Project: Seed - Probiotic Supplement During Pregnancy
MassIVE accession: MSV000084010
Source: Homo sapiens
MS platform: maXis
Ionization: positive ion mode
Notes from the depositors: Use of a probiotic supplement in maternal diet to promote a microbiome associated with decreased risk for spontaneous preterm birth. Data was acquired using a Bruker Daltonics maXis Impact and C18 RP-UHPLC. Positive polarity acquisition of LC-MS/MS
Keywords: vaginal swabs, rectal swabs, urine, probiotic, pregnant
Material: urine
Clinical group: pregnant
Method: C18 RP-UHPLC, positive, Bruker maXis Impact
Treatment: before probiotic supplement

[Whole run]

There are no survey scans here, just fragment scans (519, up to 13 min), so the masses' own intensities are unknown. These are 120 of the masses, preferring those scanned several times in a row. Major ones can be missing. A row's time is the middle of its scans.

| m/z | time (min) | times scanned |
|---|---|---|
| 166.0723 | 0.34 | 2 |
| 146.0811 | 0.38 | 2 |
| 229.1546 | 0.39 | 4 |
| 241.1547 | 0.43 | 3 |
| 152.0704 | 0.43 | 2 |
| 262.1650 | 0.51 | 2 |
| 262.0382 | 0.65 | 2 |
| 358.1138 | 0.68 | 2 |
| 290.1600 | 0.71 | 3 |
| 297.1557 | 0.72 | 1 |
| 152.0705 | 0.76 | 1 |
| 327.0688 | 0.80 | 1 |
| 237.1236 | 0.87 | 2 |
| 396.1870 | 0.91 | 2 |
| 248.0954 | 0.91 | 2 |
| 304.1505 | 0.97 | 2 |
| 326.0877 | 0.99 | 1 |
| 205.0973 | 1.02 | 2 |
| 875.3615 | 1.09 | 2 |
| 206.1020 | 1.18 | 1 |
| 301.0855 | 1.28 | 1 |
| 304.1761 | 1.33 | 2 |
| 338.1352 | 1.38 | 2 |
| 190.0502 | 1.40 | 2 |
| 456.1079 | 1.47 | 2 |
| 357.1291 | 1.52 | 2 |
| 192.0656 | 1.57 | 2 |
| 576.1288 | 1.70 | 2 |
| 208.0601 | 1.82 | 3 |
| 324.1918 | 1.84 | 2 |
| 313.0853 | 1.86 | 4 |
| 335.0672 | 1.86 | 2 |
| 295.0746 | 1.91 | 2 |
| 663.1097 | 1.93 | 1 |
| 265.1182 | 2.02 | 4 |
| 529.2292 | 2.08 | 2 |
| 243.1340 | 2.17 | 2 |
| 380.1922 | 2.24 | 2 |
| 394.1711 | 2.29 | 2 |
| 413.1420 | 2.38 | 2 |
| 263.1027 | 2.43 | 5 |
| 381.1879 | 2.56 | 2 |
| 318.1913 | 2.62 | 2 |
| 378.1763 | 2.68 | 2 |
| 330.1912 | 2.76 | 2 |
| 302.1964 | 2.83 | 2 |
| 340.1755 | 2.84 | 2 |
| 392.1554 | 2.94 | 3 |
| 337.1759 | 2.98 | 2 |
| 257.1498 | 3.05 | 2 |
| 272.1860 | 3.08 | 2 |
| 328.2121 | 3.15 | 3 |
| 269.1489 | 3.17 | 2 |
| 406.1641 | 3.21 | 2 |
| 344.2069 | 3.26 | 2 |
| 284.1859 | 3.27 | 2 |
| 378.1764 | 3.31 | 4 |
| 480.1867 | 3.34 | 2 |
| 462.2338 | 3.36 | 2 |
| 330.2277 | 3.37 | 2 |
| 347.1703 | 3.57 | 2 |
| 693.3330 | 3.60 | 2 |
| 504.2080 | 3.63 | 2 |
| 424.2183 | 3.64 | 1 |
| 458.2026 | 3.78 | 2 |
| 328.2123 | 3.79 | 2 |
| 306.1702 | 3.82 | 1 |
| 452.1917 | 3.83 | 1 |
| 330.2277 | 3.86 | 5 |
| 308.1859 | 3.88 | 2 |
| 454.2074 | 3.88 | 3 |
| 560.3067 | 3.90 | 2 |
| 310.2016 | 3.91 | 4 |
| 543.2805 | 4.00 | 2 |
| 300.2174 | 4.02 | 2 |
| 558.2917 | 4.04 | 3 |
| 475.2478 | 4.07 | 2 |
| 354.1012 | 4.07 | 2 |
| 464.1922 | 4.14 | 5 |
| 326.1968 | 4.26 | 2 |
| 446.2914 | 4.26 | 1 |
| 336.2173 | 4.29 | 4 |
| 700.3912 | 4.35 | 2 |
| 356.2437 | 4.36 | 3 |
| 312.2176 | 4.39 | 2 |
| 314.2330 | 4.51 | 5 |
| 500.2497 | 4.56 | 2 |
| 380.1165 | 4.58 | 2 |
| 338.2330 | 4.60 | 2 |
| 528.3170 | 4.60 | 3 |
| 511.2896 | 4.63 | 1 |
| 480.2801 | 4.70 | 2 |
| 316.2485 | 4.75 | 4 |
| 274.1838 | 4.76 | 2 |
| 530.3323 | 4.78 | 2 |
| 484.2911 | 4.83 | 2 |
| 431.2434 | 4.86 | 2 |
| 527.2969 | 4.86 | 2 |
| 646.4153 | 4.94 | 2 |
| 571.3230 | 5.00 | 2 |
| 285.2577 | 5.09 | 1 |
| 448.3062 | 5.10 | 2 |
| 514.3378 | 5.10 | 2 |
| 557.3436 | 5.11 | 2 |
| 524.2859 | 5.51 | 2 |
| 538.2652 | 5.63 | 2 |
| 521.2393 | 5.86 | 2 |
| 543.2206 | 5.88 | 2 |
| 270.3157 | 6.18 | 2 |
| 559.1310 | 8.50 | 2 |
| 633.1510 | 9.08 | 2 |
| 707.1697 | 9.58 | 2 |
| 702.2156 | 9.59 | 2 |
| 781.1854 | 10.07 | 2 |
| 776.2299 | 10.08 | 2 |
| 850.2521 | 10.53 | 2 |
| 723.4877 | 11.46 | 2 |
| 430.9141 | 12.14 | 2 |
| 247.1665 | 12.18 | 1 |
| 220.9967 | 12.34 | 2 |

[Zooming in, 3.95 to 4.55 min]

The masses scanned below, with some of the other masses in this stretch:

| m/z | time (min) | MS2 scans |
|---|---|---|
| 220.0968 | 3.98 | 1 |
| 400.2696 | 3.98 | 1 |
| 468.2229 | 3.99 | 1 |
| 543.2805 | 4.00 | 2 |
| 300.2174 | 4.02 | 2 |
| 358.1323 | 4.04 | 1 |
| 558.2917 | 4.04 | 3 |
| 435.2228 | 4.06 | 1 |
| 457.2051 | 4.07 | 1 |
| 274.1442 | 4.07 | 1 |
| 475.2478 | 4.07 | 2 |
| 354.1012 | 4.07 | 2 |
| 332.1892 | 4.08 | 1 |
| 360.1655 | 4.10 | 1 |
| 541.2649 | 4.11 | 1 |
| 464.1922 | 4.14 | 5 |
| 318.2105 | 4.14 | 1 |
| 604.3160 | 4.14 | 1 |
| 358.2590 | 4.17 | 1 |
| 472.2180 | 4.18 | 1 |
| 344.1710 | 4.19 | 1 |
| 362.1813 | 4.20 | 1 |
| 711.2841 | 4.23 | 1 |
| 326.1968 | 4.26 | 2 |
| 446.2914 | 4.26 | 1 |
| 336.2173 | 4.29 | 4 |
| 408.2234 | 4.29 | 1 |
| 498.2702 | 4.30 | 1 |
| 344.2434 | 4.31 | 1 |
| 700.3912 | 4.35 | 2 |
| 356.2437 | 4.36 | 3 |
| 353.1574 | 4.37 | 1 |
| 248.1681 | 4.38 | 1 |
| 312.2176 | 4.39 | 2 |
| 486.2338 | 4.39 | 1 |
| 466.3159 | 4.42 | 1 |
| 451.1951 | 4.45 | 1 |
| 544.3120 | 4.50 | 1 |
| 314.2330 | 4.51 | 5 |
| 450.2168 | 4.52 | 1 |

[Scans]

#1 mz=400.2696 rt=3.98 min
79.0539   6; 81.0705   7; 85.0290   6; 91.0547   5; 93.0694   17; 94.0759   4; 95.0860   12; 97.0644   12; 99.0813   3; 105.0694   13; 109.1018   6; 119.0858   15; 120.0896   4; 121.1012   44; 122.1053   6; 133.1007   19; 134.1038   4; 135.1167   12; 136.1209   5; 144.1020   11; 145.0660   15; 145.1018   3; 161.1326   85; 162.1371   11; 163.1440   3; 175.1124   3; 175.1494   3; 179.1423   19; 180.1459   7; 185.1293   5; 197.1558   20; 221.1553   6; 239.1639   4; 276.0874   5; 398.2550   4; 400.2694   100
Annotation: A weak lead: CAR 14:2;O2, C21H37NO6, [M+H]+. Confidence 0.58.
Fragment ions: m/z 400.2694 C21H38NO6+ (precursor) | m/z 239.1639 C14H23O3+ (loss of C7H15NO3) | m/z 179.1423 C12H19O+ | m/z 161.1326 C12H17+ | m/z 144.1020 C7H14NO2+ | m/z 135.1167 C10H15+ | m/z 133.1007 C10H13+ | m/z 121.1012 C9H13+ | m/z 119.0858 C9H11+ | m/z 109.1018 C8H13+ | m/z 105.0694 C8H9+ | m/z 97.0644 C6H9O+ | m/z 95.0860 C7H11+ | m/z 93.0694 C7H9+ | m/z 91.0547 C7H7+ | m/z 85.0290 C4H5O2+ | m/z 81.0705 C6H9+ | m/z 79.0539 C6H7+

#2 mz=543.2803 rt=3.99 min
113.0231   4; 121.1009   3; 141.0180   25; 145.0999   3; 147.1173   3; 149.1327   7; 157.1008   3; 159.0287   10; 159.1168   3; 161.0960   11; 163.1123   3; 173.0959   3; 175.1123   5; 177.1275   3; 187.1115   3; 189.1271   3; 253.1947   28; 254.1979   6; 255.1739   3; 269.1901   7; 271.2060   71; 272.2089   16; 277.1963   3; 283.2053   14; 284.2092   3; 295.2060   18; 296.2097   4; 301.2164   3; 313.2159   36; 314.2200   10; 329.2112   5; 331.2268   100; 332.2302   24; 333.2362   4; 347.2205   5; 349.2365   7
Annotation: Likely formula C27H42O11 ([M+H]+, ion C27H43O11+). Confidence 0.94. Likely class: Steroids and steroid derivatives.
Candidates for C27H42O11 [M+H]+, with the chance of each: CC12CCC(OC3OC(C(=O)O)C(O)C(O)C3O)CC1CCC1C2C(=O)CC2(C)C1CCC2(O)C(O)CO 23% | Cortolone-3-glucuronide, CC12CC(OC3OC(C(=O)O)C(O)C(O)C3O)CCC1CCC1C2C(=O)CC2(C)C1CCC2(O)C(O)CO 13% | CC12CCC(O)CC1CCC1C2C(O)CC2(C)C1CCC2(O)C(=O)COC1OC(C(=O)O)C(O)C(O)C1O 5% | other 59%
Fragment ions: m/z 349.2365 C21H33O4+ (loss of C6H10O7) | m/z 347.2205 C21H31O4+ (loss of C6H12O7) | m/z 331.2268 C21H31O3+ | m/z 329.2112 C21H29O3+ | m/z 313.2159 C21H29O2+ | m/z 295.2060 C21H27O+ | m/z 283.2053 C20H27O+ | m/z 271.2060 C19H27O+ | m/z 269.1901 C19H25O+ | m/z 253.1947 C19H25+ | m/z 175.1123 C12H15O+ | m/z 161.0960 C11H13O+ | m/z 159.0287 C6H7O5+ | m/z 149.1327 C11H17+ | m/z 141.0180 C6H5O4+

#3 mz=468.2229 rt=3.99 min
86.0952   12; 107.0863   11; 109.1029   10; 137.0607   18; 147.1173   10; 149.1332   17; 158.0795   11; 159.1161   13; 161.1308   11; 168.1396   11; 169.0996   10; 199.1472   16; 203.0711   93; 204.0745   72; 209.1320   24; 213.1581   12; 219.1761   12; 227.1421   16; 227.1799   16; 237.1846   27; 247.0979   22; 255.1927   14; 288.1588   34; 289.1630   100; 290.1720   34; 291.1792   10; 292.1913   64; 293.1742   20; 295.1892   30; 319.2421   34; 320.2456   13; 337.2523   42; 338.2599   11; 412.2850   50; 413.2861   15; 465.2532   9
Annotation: Ion formula probably C23H34NO9+. This scan alone may not settle the call.

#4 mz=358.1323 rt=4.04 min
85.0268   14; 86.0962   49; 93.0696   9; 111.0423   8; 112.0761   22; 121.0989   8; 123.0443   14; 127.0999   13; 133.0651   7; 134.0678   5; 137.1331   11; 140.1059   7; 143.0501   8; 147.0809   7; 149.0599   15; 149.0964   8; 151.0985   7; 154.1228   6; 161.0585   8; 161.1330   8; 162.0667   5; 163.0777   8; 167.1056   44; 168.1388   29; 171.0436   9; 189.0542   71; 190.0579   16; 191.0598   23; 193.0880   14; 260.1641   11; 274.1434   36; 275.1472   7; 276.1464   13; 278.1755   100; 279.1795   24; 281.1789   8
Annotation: Likely formula C16H23NO6S ([M+H]+, ion C16H24NO6S+). Confidence 0.88.
Candidates for C16H23NO6S [M+H]+, with the chance of each: Desmethyltetrahydropiperine sulfate, O=C(CCCCc1ccc(O)c(OS(=O)(=O)O)c1)N1CCCCC1 42% | O=C(CCCCc1ccc(OS(=O)(=O)O)c(O)c1)N1CCCCC1 (in silico) 7% | other 51%
Fragment ions: m/z 278.1755 C16H24NO3+ (loss of SO3) | m/z 274.1434 C16H20NO3+ | m/z 260.1641 C16H22NO2+ (loss of H2O4S) | m/z 193.0880 C14H11N+• | m/z 189.0542 C11H9O3+ | m/z 171.0436 C11H7O2+ | m/z 168.1388 C10H18NO+ (loss of C6H6O5S) | m/z 167.1056 C10H15O2+ (loss of C6H9NO4S) | m/z 163.0777 C7H15O2S+ (loss of C9H9NO4) | m/z 161.1330 C12H17+ (loss of C4H7NO6S) | m/z 161.0585 C10H9O2+ (loss of C6H15NO4S) | m/z 154.1228 C9H16NO+ | m/z 149.0964 C10H13O+ | m/z 149.0599 C9H9O2+ | m/z 147.0809 C10H11O+ | m/z 140.1059 C8H14NO+ | m/z 137.1331 C10H17+ | m/z 133.0651 C9H9O+ | m/z 123.0443 C7H7O2+ | m/z 112.0761 C6H10NO+ | m/z 93.0696 C7H9+ | m/z 86.0962 C5H12N+

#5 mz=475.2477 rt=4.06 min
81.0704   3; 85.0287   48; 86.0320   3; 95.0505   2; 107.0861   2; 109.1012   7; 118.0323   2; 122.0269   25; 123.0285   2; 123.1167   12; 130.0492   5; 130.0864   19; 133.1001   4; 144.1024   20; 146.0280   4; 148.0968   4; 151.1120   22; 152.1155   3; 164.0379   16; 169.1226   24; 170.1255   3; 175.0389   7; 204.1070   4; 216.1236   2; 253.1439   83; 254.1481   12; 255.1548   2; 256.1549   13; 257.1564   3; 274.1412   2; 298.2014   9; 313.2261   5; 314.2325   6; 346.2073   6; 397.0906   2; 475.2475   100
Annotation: Likely formula C22H38N2O7S ([M+H]+, ion C22H39N2O7S+). Confidence 0.81.
Candidates for C22H38N2O7S [M+H]+, with the chance of each: CCCCCC=CC(CC(=O)OC(CC(=O)[O-])C[N+](C)(C)C)SCC(NC(C)=O)C(=O)O (in silico) 17% | other 83%
Fragment ions: m/z 475.2475 C22H39N2O7S+ (precursor) | m/z 314.2325 C17H32NO4+ (loss of C5H7NO3S) | m/z 313.2261 C20H29N2O+ | m/z 298.2014 C16H28NO4+ (loss of C6H11NO3S) | m/z 256.1549 C13H22NO4+ | m/z 253.1439 C14H21O4+ | m/z 175.0389 C10H7O3+ | m/z 169.1226 C10H17O2+ | m/z 164.0379 C5H10NO3S+ | m/z 151.1120 C10H15O+ | m/z 148.0968 C6H14NO3+ | m/z 144.1024 C7H14NO2+ | m/z 133.1001 C10H13+ | m/z 130.0864 C6H12NO2+ | m/z 130.0492 C5H8NO3+ | m/z 123.1167 C9H15+ | m/z 122.0269 C3H8NO2S+ | m/z 109.1012 C8H13+ | m/z 85.0287 C4H5O2+

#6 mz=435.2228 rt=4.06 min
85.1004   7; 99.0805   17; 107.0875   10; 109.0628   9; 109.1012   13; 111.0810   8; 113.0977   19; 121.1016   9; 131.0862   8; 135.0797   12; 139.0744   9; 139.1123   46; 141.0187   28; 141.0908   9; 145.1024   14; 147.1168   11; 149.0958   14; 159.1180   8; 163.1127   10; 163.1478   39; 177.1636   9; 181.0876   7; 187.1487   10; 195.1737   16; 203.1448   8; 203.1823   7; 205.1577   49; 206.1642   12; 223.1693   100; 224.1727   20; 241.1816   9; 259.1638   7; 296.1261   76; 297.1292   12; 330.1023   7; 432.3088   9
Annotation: Likely formula C20H34O10 ([M+H]+, ion C20H35O10+). Confidence 0.84.
Fragment ions: m/z 223.1693 C14H23O2+ | m/z 205.1577 C14H21O+ | m/z 195.1737 C13H23O+ | m/z 187.1487 C14H19+ | m/z 177.1636 C13H21+ | m/z 163.1478 C12H19+ | m/z 149.0958 C10H13O+ | m/z 147.1168 C11H15+ | m/z 141.0908 C8H13O2+ | m/z 141.0187 C6H5O4+ | m/z 139.1123 C9H15O+ | m/z 139.0744 C8H11O2+ | m/z 135.0797 C9H11O+ | m/z 131.0862 C10H11+ | m/z 121.1016 C9H13+ | m/z 111.0810 C7H11O+ | m/z 109.1012 C8H13+ | m/z 99.0805 C6H11O+ | m/z 85.1004 C6H13+

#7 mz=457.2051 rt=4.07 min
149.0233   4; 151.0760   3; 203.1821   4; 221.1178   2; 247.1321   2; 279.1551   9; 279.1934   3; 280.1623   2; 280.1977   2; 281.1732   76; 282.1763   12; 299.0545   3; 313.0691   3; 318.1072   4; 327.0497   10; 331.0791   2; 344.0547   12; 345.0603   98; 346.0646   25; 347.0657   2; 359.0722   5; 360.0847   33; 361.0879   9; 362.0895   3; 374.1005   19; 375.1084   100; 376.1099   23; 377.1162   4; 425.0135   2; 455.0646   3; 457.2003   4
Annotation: Appears at about the same time as scan 6, and together they fit one molecule, C20H34O10, as [M+H]+ there and [M+Na]+ here. That would make the ion C20H34NaO10+.

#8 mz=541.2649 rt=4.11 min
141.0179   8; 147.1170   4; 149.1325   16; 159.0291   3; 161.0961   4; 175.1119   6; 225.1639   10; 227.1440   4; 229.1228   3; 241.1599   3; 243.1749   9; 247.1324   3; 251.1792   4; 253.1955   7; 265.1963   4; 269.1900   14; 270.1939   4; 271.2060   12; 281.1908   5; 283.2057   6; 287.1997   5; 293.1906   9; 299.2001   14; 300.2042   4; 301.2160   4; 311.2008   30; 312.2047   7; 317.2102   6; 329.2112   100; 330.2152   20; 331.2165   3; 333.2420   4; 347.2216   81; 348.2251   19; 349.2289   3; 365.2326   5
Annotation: [M+H]+ of C27H40O11; a weak lead is CC12CCC(OC3OC(C(=O)O)C(O)C(O)C3O)CC1CCC1C2C(=O)CC2(C)C1CCC2(O)C(=O)CO or something close to it. Confidence 0.52. Likely class: Steroids and steroid derivatives.
Candidates for C27H40O11 [M+H]+, with the chance of each: CC12CCC(OC3OC(C(=O)O)C(O)C(O)C3O)CC1CCC1C2C(=O)CC2(C)C1CCC2(O)C(=O)CO 33% | CC12CCC(O)CC1CCC1C2C(=O)CC2(C)C1CCC2(O)C(=O)COC1OC(C(=O)O)C(O)C(O)C1O 23% | other 44%
Fragment ions: m/z 365.2326 C21H33O5+ (loss of C6H8O6) | m/z 347.2216 C21H31O4+ (loss of C6H10O7) | m/z 329.2112 C21H29O3+ | m/z 317.2102 C20H29O3+ | m/z 311.2008 C21H27O2+ | m/z 299.2001 C20H27O2+ | m/z 287.1997 C19H27O2+ | m/z 283.2057 C20H27O+ | m/z 271.2060 C19H27O+ | m/z 269.1900 C19H25O+ | m/z 253.1955 C19H25+ | m/z 243.1749 C17H23O+ | m/z 225.1639 C17H21+ | m/z 175.1119 C12H15O+ | m/z 161.0961 C11H13O+ | m/z 149.1325 C11H17+ | m/z 147.1170 C11H15+ | m/z 141.0179 C6H5O4+

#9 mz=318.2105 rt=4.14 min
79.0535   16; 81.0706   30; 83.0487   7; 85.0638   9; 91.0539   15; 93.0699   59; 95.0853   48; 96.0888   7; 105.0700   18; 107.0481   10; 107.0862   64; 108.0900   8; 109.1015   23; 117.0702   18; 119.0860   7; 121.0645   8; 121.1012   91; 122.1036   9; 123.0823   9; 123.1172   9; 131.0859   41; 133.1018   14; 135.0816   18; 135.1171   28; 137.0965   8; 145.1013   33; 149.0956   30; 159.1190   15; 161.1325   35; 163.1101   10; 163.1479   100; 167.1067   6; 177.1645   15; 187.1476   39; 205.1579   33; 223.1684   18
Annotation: Ion formula probably C16H32NO3S+. Confidence 0.50.
Fragment ions: m/z 223.1684 C14H23O2+ | m/z 205.1579 C14H21O+ | m/z 187.1476 C14H19+ | m/z 177.1645 C13H21+ | m/z 167.1067 C10H15O2+ | m/z 163.1479 C12H19+ | m/z 161.1325 C12H17+ | m/z 159.1190 C9H19S+ (loss of C7H13NO3) | m/z 149.0956 C10H13O+ | m/z 145.1013 C11H13+ | m/z 137.0965 C9H13O+ | m/z 135.1171 C10H15+ | m/z 133.1018 C10H13+ | m/z 131.0859 C10H11+ | m/z 123.1172 C9H15+ (loss of C7H17NO3S) | m/z 121.1012 C9H13+ | m/z 121.0645 C8H9O+ | m/z 119.0860 C9H11+ | m/z 117.0702 C9H9+ | m/z 109.1015 C8H13+ | m/z 107.0862 C8H11+ | m/z 107.0481 C7H7O+ | m/z 105.0700 C8H9+ | m/z 95.0853 C7H11+ | m/z 93.0699 C7H9+ | m/z 91.0539 C7H7+ | m/z 85.0638 C5H9O+ | m/z 83.0487 C5H7O+ | m/z 81.0706 C6H9+ | m/z 79.0535 C6H7+

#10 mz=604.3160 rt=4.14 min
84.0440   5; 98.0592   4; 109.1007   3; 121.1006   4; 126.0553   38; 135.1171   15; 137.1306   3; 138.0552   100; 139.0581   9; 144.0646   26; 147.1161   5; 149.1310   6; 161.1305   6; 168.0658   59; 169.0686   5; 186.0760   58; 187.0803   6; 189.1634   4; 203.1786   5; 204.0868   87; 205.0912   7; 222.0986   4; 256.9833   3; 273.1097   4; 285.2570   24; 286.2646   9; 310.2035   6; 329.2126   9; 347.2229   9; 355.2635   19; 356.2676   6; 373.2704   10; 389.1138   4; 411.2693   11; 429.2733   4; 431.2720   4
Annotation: Small ions: 168.0658 C8H10NO3+, 138.0552 C7H8NO2+, 135.1171 C10H15+, 126.0553 C6H8NO2+, 84.0440 C4H6NO+.

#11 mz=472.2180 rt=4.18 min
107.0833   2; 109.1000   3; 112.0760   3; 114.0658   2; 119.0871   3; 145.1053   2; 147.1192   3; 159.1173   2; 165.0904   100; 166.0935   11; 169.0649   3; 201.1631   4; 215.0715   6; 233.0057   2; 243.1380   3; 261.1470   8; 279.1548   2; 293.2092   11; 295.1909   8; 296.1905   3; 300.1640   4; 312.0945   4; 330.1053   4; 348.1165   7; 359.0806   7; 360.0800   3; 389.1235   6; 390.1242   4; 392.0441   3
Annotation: [M+NH4]+ of C22H30O10; a weak lead is alpha-CEHC glucuronide, Cc1c(C)c2c(c(C)c1OC1OC(C(=O)O)C(O)C(O)C1O)CCC(C)(CCC(=O)O)O2 or something close to it. Confidence 0.59.
Candidates for C22H30O10 [M+NH4]+, with the chance of each: alpha-CEHC glucuronide, Cc1c(C)c2c(c(C)c1OC1OC(C(=O)O)C(O)C(O)C1O)CCC(C)(CCC(=O)O)O2 18% | other 82%
Fragment ions: m/z 295.1909 C17H27O4+ (loss of C5H7NO6) | m/z 165.0904 C10H13O2+

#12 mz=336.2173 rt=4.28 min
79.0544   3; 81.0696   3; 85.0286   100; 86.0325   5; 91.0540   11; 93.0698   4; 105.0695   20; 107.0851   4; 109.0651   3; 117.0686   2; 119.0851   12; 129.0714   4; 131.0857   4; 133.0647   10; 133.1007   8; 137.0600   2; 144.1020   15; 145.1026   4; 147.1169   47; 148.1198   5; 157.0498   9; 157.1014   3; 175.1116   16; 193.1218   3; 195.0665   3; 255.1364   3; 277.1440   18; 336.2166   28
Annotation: A weak lead: CAR 12:4, C19H29NO4, [M+H]+. Confidence 0.63.
Fragment ions: m/z 336.2166 C19H30NO4+ (precursor) | m/z 277.1440 C16H21O4+ (loss of C3H9N) | m/z 175.1116 C12H15O+ (loss of C7H15NO3) | m/z 157.0498 C7H9O4+ (loss of C12H21N) | m/z 147.1169 C11H15+ (loss of C8H15NO4) | m/z 144.1020 C7H14NO2+ (loss of C12H16O2) | m/z 133.1007 C10H13+ | m/z 133.0647 C9H9O+ | m/z 119.0851 C9H11+ | m/z 105.0695 C8H9+ | m/z 93.0698 C7H9+ | m/z 91.0540 C7H7+ | m/z 85.0286 C4H5O2+

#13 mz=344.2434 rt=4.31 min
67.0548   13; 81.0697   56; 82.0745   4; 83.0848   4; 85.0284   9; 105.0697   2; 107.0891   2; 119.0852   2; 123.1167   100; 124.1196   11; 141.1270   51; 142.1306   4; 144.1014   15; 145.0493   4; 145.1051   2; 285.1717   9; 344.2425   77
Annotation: Likely formula C18H33NO5 ([M+H]+, ion C18H34NO5+). Confidence 0.86.
Fragment ions: m/z 344.2425 C18H34NO5+ (precursor) | m/z 144.1014 C7H14NO2+ | m/z 141.1270 C9H17O+ | m/z 123.1167 C9H15+ | m/z 85.0284 C4H5O2+ | m/z 83.0848 C6H11+ | m/z 81.0697 C6H9+ | m/z 67.0548 C5H7+

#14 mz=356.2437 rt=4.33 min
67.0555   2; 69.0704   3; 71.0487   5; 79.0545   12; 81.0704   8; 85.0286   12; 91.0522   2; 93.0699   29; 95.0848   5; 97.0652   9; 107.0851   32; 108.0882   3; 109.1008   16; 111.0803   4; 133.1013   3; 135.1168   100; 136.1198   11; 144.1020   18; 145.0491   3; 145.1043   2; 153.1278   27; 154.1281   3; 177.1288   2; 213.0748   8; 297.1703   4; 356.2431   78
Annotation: Likely formula C19H33NO5 ([M+H]+, ion C19H34NO5+). Confidence 0.71.
Fragment ions: m/z 356.2431 C19H34NO5+ (precursor) | m/z 213.0748 C10H13O5+ (loss of C9H21N) | m/z 153.1278 C10H17O+ | m/z 144.1020 C7H14NO2+ | m/z 135.1168 C10H15+ | m/z 109.1008 C8H13+ | m/z 107.0851 C8H11+ | m/z 97.0652 C6H9O+ | m/z 95.0848 C7H11+ | m/z 93.0699 C7H9+ | m/z 85.0286 C4H5O2+ | m/z 81.0704 C6H9+ | m/z 79.0545 C6H7+ | m/z 71.0487 C4H7O+

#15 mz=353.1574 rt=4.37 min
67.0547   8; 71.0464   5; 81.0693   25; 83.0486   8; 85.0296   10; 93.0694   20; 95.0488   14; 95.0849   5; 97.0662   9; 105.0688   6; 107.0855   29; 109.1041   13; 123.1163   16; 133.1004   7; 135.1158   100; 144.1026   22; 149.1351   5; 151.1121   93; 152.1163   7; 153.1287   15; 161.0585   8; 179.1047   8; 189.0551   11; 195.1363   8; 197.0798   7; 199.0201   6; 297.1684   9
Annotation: Ion formula probably C16H26NaO7+. Confidence 0.84.
Candidates for C16H26O7 [M+Na]+, with the chance of each: Picrocrocin, CC1=C(C=O)C(C)(C)CC(OC2OC(CO)C(O)C(O)C2O)C1 10% | other 90%
Fragment ions: m/z 199.0201 C6H8NaO6+ (loss of C10H18O) | m/z 197.0798 C10H13O4+ (loss of C6H13NaO3) | m/z 189.0551 C11H9O3+ | m/z 179.1047 C9H16NaO2+ (loss of C7H10O5) | m/z 161.0585 C10H9O2+ | m/z 151.1121 C10H15O+ | m/z 135.1158 C10H15+ | m/z 133.1004 C10H13+ | m/z 123.1163 C9H15+ | m/z 107.0855 C8H11+ | m/z 105.0688 C8H9+ | m/z 95.0849 C7H11+ | m/z 95.0488 C6H7O+ | m/z 93.0694 C7H9+ | m/z 83.0486 C5H7O+ | m/z 81.0693 C6H9+ | m/z 67.0547 C5H7+

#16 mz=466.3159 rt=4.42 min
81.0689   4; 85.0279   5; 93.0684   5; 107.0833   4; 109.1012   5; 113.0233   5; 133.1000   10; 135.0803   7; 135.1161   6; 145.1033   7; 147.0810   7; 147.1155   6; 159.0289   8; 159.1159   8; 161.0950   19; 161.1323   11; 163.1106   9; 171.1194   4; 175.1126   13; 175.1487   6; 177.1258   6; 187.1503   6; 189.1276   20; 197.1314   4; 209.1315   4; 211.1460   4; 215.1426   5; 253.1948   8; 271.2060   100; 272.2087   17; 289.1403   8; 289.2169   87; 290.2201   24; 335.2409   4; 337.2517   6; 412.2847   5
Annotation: Ion formula probably C26H44NO6+. Confidence 0.76.
Fragment ions: m/z 412.2847 C26H38NO3+ (loss of 3 H2O) | m/z 337.2517 C24H33O+ | m/z 271.2060 C19H27O+ (loss of C7H17NO5) | m/z 253.1948 C19H25+ | m/z 215.1426 C15H19O+ | m/z 189.1276 C13H17O+ | m/z 175.1487 C13H19+ | m/z 163.1106 C11H15O+ | m/z 161.1323 C12H17+ | m/z 161.0950 C11H13O+ | m/z 159.1159 C12H15+ | m/z 159.0289 C6H7O5+ | m/z 147.0810 C10H11O+ | m/z 135.1161 C10H15+ | m/z 135.0803 C9H11O+ | m/z 133.1000 C10H13+ | m/z 113.0233 C5H5O3+ | m/z 109.1012 C8H13+ | m/z 85.0279 C4H5O2+

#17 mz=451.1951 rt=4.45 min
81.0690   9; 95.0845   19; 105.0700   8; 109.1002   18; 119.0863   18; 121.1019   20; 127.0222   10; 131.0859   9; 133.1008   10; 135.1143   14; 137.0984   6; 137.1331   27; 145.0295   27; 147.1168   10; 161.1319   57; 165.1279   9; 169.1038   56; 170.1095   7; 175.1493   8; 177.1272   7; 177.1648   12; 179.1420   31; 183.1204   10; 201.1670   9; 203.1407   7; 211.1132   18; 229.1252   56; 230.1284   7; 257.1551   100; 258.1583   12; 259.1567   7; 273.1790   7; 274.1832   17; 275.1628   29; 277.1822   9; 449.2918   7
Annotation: The ion is C21H32NaO9+. This scan alone may not settle the call.

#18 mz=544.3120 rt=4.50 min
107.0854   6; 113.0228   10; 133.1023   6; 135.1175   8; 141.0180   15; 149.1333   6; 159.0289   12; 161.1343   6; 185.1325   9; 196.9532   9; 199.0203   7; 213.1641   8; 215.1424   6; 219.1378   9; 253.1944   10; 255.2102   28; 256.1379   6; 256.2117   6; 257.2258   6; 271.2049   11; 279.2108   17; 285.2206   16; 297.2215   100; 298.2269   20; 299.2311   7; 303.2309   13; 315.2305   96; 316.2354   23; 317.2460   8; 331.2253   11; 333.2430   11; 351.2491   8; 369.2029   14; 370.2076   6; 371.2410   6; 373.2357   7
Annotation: Likely formula C27H42O10 ([M+NH4]+, ion C27H46NO10+). Confidence 0.85.
Fragment ions: m/z 371.2410 C20H35O6+ (loss of C7H11NO4) | m/z 333.2430 C21H33O3+ | m/z 331.2253 C21H31O3+ | m/z 317.2460 C21H33O2+ | m/z 315.2305 C21H31O2+ | m/z 303.2309 C20H31O2+ | m/z 297.2215 C21H29O+ | m/z 285.2206 C20H29O+ | m/z 279.2108 C21H27+ | m/z 271.2049 C19H27O+ | m/z 257.2258 C19H29+ | m/z 256.1379 C9H22NO7+ | m/z 255.2102 C19H27+ | m/z 253.1944 C19H25+ | m/z 219.1378 C14H19O2+ | m/z 215.1424 C15H19O+ | m/z 213.1641 C16H21+ | m/z 185.1325 C14H17+ | m/z 159.0289 C6H7O5+ | m/z 141.0180 C6H5O4+ | m/z 135.1175 C10H15+ | m/z 113.0228 C5H5O3+ | m/z 107.0854 C8H11+

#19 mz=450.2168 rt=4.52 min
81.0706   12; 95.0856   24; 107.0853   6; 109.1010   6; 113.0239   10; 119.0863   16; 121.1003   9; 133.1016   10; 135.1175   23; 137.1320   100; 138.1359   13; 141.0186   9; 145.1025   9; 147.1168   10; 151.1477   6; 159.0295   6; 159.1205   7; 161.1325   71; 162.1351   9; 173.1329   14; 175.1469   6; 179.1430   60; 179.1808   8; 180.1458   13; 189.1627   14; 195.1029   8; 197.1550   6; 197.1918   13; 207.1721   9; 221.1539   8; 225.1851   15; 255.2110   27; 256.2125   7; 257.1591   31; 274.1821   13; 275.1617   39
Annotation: Small ions: 161.1325 C12H17+, 151.1477 C11H19+, 147.1168 C11H15+, 137.1320 C10H17+, 109.1010 C8H13+, 107.0853 C8H11+, 95.0856 C7H11+.

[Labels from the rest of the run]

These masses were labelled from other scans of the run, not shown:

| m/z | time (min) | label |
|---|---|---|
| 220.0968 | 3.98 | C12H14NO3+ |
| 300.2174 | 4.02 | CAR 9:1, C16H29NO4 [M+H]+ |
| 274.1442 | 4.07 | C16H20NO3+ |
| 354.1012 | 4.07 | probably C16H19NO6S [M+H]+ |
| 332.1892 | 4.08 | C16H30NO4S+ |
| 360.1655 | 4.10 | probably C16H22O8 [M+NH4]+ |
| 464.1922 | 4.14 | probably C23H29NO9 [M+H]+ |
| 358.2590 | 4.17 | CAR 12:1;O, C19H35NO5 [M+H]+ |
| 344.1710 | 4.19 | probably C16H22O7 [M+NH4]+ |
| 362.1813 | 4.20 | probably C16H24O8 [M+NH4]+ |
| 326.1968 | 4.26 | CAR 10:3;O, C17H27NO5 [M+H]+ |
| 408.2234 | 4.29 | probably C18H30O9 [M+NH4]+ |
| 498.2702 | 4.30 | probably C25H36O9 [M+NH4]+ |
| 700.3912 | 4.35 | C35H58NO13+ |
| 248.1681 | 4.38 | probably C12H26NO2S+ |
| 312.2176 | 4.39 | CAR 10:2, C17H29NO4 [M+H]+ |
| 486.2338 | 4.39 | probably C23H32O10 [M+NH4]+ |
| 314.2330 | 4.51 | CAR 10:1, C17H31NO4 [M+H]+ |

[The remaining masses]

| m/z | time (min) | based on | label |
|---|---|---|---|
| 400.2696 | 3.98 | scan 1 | tentatively CAR 14:2;O2, C21H37NO6 [M+H]+ |
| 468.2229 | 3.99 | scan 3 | tentatively C23H34NO9+ |
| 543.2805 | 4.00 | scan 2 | probably C27H42O11 [M+H]+ |
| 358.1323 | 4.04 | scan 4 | probably C16H23NO6S [M+H]+ |
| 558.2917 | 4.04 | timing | probably [M+NH4]+ of the molecule that gives 541.2649 (C27H40O11) |
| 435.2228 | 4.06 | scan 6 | probably C20H34O10 [M+H]+ |
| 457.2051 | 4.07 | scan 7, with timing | probably [M+Na]+ of the molecule that gives 435.2228 (C20H34O10) |
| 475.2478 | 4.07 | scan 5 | probably C22H38N2O7S [M+H]+ |
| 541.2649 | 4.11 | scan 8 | tentatively CC12CCC(OC3OC(C(=O)O)C(O)C(O)C3O)CC1CCC1C2C(=O)CC2(C)C1CCC2(O)C(=O)CO or an isomer, C27H40O11 [M+H]+ |
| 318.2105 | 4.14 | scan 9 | tentatively C16H32NO3S+ |
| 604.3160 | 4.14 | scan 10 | unknown |
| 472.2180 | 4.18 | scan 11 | tentatively alpha-CEHC glucuronide or an isomer, C22H30O10 [M+NH4]+ |
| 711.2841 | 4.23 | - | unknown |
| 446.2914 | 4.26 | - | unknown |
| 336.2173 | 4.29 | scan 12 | tentatively CAR 12:4, C19H29NO4 [M+H]+ |
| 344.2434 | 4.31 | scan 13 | probably C18H33NO5 [M+H]+ |
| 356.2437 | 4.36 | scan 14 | probably C19H33NO5 [M+H]+ |
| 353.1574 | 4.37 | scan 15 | tentatively C16H26NaO7+ |
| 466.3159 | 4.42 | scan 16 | tentatively C26H44NO6+ |
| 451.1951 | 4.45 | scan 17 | probably C21H32NaO9+ |
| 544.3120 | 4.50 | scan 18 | probably C27H42O10 [M+NH4]+ |
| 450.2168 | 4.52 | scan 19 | unknown |

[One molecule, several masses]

- At 4.06 min, 2 masses probably come from one molecule, C20H34O10: 435.2228 [M+H]+ and 457.2051 [M+Na]+.
- At 4.11 min, 2 masses probably come from one molecule, tentatively CC12CCC(OC3OC(C(=O)O)C(O)C(O)C3O)CC1CCC1C2C(=O)CC2(C)C1CCC2(O)C(=O)CO or an isomer (C27H40O11): 541.2649 [M+H]+ and 558.2917 [M+NH4]+.